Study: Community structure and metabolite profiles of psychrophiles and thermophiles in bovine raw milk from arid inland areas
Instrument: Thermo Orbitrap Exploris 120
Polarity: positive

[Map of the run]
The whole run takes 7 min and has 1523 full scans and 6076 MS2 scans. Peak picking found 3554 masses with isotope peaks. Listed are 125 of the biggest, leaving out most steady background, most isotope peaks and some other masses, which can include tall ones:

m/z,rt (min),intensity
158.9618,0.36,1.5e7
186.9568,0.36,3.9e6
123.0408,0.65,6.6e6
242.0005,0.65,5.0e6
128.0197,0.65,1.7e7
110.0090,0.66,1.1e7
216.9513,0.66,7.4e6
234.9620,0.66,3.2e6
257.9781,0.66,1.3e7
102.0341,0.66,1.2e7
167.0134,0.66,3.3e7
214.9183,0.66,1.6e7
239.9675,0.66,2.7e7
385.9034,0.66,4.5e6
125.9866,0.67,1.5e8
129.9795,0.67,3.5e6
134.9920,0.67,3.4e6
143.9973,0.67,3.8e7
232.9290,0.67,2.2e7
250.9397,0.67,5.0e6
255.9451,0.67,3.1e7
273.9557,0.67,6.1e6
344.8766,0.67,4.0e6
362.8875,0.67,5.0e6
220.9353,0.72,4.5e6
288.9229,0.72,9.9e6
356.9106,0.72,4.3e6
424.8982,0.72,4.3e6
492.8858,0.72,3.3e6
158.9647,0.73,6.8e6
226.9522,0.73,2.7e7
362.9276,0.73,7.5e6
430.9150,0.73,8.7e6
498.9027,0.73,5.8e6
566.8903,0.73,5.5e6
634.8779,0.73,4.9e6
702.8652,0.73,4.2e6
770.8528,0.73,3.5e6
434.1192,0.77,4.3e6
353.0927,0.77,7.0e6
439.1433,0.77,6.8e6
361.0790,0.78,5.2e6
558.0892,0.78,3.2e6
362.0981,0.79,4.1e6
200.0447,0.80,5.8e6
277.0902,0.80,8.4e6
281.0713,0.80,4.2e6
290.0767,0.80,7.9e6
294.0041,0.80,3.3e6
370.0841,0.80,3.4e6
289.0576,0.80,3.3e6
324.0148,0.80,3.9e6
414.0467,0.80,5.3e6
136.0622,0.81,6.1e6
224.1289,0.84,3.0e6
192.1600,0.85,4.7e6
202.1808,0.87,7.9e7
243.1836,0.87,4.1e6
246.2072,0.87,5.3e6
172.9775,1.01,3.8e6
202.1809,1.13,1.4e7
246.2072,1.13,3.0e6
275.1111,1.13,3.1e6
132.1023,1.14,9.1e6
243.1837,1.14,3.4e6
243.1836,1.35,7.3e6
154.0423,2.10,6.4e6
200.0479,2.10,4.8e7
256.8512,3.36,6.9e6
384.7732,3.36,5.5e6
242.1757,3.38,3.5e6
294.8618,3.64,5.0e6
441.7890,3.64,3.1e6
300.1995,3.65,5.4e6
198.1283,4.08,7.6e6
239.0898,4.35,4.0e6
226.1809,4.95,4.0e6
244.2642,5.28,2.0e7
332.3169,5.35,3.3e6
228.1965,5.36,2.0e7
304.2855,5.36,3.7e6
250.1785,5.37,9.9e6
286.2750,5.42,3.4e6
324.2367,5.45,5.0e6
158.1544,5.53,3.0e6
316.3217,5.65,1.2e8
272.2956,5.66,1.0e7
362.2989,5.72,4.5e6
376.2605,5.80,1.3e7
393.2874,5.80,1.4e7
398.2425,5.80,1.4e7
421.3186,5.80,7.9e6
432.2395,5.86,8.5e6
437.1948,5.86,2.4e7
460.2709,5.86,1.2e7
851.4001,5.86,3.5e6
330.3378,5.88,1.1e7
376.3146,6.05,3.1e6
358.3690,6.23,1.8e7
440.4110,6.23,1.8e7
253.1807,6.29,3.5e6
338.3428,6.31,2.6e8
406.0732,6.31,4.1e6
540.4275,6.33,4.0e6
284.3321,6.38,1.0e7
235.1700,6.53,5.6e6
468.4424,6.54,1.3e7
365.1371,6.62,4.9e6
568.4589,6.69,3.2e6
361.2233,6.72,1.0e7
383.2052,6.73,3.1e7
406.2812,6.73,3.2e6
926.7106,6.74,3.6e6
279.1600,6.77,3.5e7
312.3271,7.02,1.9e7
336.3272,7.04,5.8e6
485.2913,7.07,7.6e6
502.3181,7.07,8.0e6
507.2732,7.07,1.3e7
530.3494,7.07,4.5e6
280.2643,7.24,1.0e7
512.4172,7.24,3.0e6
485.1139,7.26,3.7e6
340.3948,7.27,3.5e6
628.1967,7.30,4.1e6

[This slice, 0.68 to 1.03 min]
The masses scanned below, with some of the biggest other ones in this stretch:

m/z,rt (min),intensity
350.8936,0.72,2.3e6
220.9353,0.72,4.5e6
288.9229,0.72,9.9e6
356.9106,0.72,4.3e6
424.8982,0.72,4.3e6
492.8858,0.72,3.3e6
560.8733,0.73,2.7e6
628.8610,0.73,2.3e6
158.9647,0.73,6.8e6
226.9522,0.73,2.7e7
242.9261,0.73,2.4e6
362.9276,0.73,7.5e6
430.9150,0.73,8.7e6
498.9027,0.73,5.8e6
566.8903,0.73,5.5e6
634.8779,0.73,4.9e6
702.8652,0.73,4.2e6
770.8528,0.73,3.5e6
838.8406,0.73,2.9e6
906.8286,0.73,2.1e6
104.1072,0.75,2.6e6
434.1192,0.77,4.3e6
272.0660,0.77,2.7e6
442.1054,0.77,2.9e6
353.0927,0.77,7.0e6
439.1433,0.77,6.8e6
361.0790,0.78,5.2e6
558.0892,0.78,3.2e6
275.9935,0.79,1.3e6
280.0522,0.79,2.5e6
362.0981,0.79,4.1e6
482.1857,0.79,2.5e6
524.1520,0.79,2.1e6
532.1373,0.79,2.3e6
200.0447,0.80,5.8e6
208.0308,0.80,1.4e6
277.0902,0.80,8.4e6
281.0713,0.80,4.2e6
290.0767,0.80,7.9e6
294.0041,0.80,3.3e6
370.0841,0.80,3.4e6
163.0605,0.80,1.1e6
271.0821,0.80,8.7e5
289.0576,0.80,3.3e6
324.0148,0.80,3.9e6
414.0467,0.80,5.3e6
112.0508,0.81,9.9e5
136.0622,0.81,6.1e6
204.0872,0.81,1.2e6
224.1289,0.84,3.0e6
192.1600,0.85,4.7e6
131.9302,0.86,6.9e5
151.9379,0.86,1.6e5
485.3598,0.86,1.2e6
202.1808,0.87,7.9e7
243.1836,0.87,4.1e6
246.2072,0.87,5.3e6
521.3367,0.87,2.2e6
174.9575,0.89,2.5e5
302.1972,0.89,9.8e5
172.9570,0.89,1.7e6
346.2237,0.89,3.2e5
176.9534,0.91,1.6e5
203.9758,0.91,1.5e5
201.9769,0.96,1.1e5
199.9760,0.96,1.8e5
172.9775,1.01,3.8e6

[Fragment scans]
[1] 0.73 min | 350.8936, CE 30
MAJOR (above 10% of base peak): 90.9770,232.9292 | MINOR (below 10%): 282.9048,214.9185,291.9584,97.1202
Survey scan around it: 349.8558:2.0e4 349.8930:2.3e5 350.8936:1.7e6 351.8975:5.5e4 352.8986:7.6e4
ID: Likely inorganic or metal-containing ion. (p = 0.80)

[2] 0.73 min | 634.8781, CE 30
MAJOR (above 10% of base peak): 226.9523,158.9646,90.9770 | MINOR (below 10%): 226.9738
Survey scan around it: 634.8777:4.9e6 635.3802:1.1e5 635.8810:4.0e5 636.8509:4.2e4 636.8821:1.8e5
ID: Likely salt cluster ion. (p = 0.80)

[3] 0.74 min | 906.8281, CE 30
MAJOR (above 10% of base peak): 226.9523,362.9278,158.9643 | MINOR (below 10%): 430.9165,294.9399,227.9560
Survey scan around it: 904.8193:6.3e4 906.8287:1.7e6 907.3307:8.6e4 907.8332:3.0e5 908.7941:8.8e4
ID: Likely salt cluster ion. (p = 0.90)

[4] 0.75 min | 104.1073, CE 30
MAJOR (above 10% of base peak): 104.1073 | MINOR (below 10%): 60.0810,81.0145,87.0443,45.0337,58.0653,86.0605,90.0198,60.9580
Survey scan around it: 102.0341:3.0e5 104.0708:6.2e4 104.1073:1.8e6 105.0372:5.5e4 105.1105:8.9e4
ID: [M]+ of C5H14NO, probably Choline, C[N+](C)(C)CCO. (p = 0.86). Likely class: Organonitrogen compounds.
Peak formulas, by exact mass: m/z 104.1073 C5H14NO+ (precursor); m/z 60.0810 C3H10N+ protonated trimethylamine; m/z 58.0653 C3H8N+ dimethyliminium; m/z 45.0337 C2H5O+ loss of C3H9N
Chance of each structure for C5H14NO [M]+: Choline, C[N+](C)(C)CCO 0.86; not listed 0.14

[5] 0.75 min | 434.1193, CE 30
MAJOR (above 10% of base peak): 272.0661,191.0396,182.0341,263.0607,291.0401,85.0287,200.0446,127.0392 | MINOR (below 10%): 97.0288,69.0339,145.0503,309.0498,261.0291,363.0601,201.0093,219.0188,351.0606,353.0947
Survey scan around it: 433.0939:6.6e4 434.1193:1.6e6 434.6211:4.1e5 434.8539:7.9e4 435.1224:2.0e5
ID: Likely multiply charged ion. This ion alone may not settle the call. (p = 0.90)

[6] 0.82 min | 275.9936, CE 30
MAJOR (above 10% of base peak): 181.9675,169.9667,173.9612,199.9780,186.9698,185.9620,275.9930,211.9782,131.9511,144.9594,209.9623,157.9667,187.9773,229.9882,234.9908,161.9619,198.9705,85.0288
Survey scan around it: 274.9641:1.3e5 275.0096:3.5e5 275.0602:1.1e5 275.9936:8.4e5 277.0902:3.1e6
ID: Likely inorganic or metal-containing ion. (p = 0.80)

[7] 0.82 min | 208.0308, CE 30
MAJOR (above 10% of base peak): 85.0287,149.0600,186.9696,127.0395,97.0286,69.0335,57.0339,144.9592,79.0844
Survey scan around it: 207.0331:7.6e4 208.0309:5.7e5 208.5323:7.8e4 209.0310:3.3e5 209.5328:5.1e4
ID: Likely multiply charged ion. This ion alone may not settle the call. (p = 0.90)

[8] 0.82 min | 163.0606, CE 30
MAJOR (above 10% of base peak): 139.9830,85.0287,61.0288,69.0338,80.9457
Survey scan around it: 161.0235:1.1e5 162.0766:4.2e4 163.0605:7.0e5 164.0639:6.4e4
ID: The ion is C6H11O5+. (p = 1.00).
Peak formulas, by exact mass: m/z 85.0287 C4H5O2+ loss of C2H6O3; m/z 69.0338 C4H5O+ loss of C2H6O4; m/z 61.0288 C2H5O2+ loss of C4H6O3

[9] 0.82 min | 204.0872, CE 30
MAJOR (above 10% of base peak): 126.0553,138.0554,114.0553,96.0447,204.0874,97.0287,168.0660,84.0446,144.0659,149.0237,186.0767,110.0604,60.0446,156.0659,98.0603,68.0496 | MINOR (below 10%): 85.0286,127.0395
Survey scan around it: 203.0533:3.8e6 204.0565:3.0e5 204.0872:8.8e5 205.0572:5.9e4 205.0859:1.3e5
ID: The ion is C8H14NO5+. (p = 1.00). Likely class: Organooxygen compounds.
Peak formulas, by exact mass: m/z 204.0874 C8H14NO5+ (precursor); m/z 186.0767 C8H12NO4+ loss of H2O; m/z 168.0660 C8H10NO3+ loss of 2 H2O; m/z 156.0659 C7H10NO3+ loss of CH4O2; m/z 144.0659 C6H10NO3+ loss of C2H4O2; m/z 138.0554 C7H8NO2+; m/z 127.0395 C6H7O3+ loss of C2H7NO2; m/z 126.0553 C6H8NO2+ loss of C2H6O3; m/z 114.0553 C5H8NO2+ loss of C3H6O3; m/z 110.0604 C6H8NO+ loss of C2H6O4; m/z 98.0603 C5H8NO+ loss of C3H6O4; m/z 97.0287 C5H5O2+ loss of C3H9NO3; m/z 96.0447 C5H6NO+ loss of C3H8O4; m/z 85.0286 C4H5O2+ loss of C4H9NO3; m/z 84.0446 C4H6NO+ loss of C4H8O4; m/z 68.0496 C4H6N+ loss of C4H8O5; m/z 60.0446 C2H6NO+ loss of C6H8O4

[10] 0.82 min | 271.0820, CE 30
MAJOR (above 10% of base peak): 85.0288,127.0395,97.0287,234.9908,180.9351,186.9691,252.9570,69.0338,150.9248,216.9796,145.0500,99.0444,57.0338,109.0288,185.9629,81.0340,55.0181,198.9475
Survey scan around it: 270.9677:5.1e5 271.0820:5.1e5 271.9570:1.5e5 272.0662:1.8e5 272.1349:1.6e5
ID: The ion is C12H15O7+. (p = 0.94).
Peak formulas, by exact mass: m/z 145.0500 C6H9O4+ loss of C6H6O3; m/z 127.0395 C6H7O3+ loss of C6H8O4; m/z 109.0288 C6H5O2+ loss of C6H10O5; m/z 99.0444 C5H7O2+ loss of C7H8O5; m/z 97.0287 C5H5O2+ loss of C7H10O5; m/z 85.0288 C4H5O2+ loss of C8H10O5; m/z 81.0340 C5H5O+ loss of C7H10O6; m/z 69.0338 C4H5O+; m/z 57.0338 C3H5O+; m/z 55.0181 C3H3O+

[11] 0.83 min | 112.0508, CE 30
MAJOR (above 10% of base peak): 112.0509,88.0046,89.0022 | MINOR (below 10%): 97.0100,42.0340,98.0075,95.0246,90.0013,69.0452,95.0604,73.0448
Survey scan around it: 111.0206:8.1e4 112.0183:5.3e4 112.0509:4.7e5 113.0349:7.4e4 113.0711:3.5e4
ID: Ion formula probably C4H6N3O+.

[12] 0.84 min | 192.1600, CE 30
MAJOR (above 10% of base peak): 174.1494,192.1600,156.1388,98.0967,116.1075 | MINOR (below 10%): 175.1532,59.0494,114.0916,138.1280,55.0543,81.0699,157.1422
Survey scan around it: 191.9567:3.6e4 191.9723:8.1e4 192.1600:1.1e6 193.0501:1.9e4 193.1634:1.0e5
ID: Level 2: Triisopropanolamine | C9H21NO3 | [M+H]+ | CC(O)CN(CC(C)O)CC(C)O Stereochemistry is not determined.
Peak formulas, by exact mass: m/z 192.1600 C9H22NO3+ (precursor); m/z 174.1494 C9H20NO2+ loss of H2O; m/z 156.1388 C9H18NO+ loss of 2 H2O; m/z 138.1280 C9H16N+ loss of 3 H2O; m/z 116.1075 C6H14NO+ loss of C3H8O2; m/z 114.0916 C6H12NO+; m/z 98.0967 C6H12N+; m/z 81.0699 C6H9+; m/z 59.0494 C3H7O+ loss of C6H15NO2

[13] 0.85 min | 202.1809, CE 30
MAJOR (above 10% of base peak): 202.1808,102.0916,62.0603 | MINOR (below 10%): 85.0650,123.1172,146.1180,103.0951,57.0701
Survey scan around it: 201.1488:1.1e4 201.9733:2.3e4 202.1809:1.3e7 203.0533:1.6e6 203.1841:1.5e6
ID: The ion is C11H24NO2+. (p = 1.00). Likely class: Piperidines.
Peak formulas, by exact mass: m/z 202.1808 C11H24NO2+ (precursor); m/z 146.1180 C7H16NO2+ loss of C4H8; m/z 123.1172 C9H15+; m/z 102.0916 C5H12NO+ loss of C6H12O; m/z 85.0650 C5H9O+ loss of C6H15NO; m/z 62.0603 C2H8NO+ loss of C9H16O

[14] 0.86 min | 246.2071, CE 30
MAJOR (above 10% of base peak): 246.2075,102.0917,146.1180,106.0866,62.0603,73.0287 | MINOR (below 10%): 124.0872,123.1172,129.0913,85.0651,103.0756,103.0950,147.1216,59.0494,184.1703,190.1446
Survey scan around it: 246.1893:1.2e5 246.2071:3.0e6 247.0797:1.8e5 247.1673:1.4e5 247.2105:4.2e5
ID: Likely formula C13H27NO3 ([M+H]+, ion C13H28NO3+). (p = 0.96).
Peak formulas, by exact mass: m/z 246.2075 C13H28NO3+ (precursor); m/z 146.1180 C7H16NO2+ loss of C6H12O; m/z 129.0913 C7H13O2+ loss of C6H15NO; m/z 123.1172 C9H15+; m/z 106.0866 C4H12NO2+ loss of C9H16O; m/z 103.0756 C5H11O2+ loss of C8H17NO; m/z 102.0917 C5H12NO+ loss of C8H16O2; m/z 85.0651 C5H9O+ loss of C8H19NO2; m/z 73.0287 C3H5O2+ loss of C10H23NO; m/z 62.0603 C2H8NO+ loss of C11H20O2
Chance of each structure for C13H27NO3 [M+H]+: CC1(C)CC(O)CC(C)(C)N1CCOCCO (in silico) 0.18; CC1(C)CC(OCCO)CC(C)(C)N1CCO 0.05; CC(C)(O)CON1C(C)(C)CC(O)CC1(C)C 0.03; not listed 0.74

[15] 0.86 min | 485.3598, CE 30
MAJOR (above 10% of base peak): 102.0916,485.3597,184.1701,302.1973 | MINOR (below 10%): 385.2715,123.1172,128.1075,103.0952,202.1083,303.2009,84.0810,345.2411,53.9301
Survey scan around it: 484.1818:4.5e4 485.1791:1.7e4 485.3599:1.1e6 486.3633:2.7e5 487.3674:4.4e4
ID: The ion is C26H49N2O6+. (p = 1.00). Likely class: Piperidines.
Peak formulas, by exact mass: m/z 485.3597 C26H49N2O6+ (precursor); m/z 385.2715 C20H37N2O5+ loss of C6H12O; m/z 302.1973 C15H28NO5+ loss of C11H21NO; m/z 184.1701 C11H22NO+; m/z 128.1075 C7H14NO+; m/z 123.1172 C9H15+; m/z 102.0916 C5H12NO+

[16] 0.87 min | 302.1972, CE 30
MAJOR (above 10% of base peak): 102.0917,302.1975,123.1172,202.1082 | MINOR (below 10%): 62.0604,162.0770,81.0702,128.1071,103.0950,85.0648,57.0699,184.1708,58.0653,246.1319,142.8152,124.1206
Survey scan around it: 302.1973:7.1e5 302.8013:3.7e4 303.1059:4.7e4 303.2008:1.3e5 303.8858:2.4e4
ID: Elutes with scan 15, which has this ion among its fragments, so it may be a piece formed before the scan. Without that clue: The ion is C15H28NO5+. (p = 1.00).
Peak formulas, by exact mass: m/z 302.1975 C15H28NO5+ (precursor); m/z 202.1082 C9H16NO4+ loss of C6H12O; m/z 162.0770 C6H12NO4+ loss of C9H16O; m/z 128.1071 C7H14NO+ loss of C8H14O4; m/z 123.1172 C9H15+ loss of C6H13NO5; m/z 102.0917 C5H12NO+; m/z 81.0702 C6H9+; m/z 62.0604 C2H8NO+

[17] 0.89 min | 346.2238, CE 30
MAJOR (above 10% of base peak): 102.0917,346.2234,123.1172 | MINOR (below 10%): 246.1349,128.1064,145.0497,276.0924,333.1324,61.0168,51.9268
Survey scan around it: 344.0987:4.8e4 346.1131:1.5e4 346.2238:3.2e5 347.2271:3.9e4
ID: Likely formula C17H31NO6 ([M+H]+, ion C17H32NO6+). (p = 0.96).
Peak formulas, by exact mass: m/z 346.2234 C17H32NO6+ (precursor); m/z 246.1349 C11H20NO5+ loss of C6H12O; m/z 145.0497 C6H9O4+; m/z 128.1064 C7H14NO+; m/z 123.1172 C9H15+; m/z 102.0917 C5H12NO+
Chance of each structure for C17H31NO6 [M+H]+: CC1(C)CC(OC(=O)CCC(=O)OCCO)CC(C)(C)N1CCO (in silico) 0.16; CC1(C)CC(OCCOC(=O)CCC(=O)O)CC(C)(C)N1CCO (in silico) 0.05; not listed 0.79

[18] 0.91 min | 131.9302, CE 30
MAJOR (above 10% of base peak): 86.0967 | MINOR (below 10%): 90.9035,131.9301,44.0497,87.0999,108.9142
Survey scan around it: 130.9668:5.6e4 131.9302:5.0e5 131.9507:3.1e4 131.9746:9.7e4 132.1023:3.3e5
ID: Likely inorganic or metal-containing ion. This scan alone may not settle the call. (p = 0.78)

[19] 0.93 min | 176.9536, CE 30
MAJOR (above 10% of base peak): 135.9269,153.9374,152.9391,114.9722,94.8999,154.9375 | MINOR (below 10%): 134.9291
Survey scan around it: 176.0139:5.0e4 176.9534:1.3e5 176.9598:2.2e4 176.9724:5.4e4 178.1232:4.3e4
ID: Likely inorganic or metal-containing ion. (p = 0.80) The spectrum may be mixed.

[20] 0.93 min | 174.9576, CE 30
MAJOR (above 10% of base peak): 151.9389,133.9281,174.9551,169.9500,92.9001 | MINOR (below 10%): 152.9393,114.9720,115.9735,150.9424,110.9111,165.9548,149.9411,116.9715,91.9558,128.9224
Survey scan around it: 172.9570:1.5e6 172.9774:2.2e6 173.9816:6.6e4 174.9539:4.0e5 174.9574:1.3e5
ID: Likely inorganic or metal-containing ion. (p = 0.80) The spectrum may be mixed.

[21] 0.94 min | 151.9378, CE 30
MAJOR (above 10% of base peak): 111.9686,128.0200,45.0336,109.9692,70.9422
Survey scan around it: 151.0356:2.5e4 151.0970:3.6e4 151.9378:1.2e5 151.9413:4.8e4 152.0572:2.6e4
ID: Likely inorganic or metal-containing ion. (p = 0.65)

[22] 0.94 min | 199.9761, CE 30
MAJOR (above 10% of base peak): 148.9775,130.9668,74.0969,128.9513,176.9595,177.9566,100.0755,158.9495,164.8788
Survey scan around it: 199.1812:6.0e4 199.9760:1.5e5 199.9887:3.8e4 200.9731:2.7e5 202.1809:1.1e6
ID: Likely inorganic or metal-containing ion. (p = 0.80) The spectrum may be mixed.

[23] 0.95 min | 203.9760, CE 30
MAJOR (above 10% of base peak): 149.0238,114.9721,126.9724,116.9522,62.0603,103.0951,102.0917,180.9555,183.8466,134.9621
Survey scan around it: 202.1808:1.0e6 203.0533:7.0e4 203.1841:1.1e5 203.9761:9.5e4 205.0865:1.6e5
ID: No confident formula. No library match. The spectrum may be mixed.

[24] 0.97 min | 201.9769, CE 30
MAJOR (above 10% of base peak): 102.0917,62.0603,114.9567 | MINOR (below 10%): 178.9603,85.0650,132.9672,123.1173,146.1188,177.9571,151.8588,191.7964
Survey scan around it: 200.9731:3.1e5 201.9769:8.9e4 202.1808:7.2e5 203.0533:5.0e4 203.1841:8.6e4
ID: No confident formula. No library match. The spectrum may be mixed.

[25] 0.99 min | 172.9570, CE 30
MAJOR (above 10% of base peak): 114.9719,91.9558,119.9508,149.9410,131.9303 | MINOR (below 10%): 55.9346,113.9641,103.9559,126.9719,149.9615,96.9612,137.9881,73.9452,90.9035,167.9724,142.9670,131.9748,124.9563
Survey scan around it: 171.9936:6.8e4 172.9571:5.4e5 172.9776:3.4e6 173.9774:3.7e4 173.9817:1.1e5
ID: Likely inorganic or metal-containing ion. (p = 0.80) The spectrum may be mixed.

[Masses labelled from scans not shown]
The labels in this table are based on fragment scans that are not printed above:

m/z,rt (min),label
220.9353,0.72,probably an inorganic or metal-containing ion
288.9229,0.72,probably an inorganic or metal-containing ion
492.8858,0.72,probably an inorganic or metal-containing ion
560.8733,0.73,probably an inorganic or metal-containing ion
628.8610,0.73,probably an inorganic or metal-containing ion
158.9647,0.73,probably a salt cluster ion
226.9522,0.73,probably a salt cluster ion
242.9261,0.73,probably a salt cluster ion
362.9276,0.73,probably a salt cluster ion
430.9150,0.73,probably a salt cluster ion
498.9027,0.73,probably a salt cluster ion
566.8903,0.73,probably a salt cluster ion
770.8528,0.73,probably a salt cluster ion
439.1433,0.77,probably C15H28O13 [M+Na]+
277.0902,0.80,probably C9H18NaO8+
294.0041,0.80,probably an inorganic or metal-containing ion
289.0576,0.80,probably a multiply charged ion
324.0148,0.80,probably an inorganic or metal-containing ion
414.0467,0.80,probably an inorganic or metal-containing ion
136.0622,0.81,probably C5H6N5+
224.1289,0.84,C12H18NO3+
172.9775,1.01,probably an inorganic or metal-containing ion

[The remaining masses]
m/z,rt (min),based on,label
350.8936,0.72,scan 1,probably an inorganic or metal-containing ion
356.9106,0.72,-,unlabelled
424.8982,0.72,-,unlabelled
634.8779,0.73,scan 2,probably a salt cluster ion
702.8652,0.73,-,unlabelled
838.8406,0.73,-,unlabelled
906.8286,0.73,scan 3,probably a salt cluster ion
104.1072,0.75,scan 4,"likely Choline, C5H14NO [M]+"
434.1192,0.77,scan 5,probably a multiply charged ion
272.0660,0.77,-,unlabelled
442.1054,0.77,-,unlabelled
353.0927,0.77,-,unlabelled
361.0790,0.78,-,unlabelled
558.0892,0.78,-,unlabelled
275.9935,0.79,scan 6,probably an inorganic or metal-containing ion
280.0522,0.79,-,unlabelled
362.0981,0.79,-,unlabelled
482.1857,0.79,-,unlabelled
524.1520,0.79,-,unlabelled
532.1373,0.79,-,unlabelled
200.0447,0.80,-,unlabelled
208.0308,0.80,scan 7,probably a multiply charged ion
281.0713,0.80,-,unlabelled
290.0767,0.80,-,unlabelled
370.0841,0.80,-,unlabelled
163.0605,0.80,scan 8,C6H11O5+
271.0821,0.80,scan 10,C12H15O7+
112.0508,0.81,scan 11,tentatively C4H6N3O+
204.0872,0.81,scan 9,C8H14NO5+
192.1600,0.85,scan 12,"putatively Triisopropanolamine, C9H21NO3 [M+H]+, usually a lab contaminant"
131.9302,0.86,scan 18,probably an inorganic or metal-containing ion
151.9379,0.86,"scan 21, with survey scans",probably an isotope peak of 149.9408
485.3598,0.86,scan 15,C26H49N2O6+
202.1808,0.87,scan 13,C11H24NO2+
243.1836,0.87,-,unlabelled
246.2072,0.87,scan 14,probably C13H27NO3 [M+H]+
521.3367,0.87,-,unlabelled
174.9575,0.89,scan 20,probably an inorganic or metal-containing ion
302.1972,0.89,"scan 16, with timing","C15H28NO5+, probably an in-source fragment of the molecule that gives 485.3598 (C26H49N2O6+)"
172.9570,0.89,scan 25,probably an inorganic or metal-containing ion
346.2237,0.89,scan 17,probably C17H31NO6 [M+H]+
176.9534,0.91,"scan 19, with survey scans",probably an isotope peak of 174.9575
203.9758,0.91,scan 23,unlabelled
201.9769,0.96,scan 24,unlabelled
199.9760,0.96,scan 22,probably an inorganic or metal-containing ion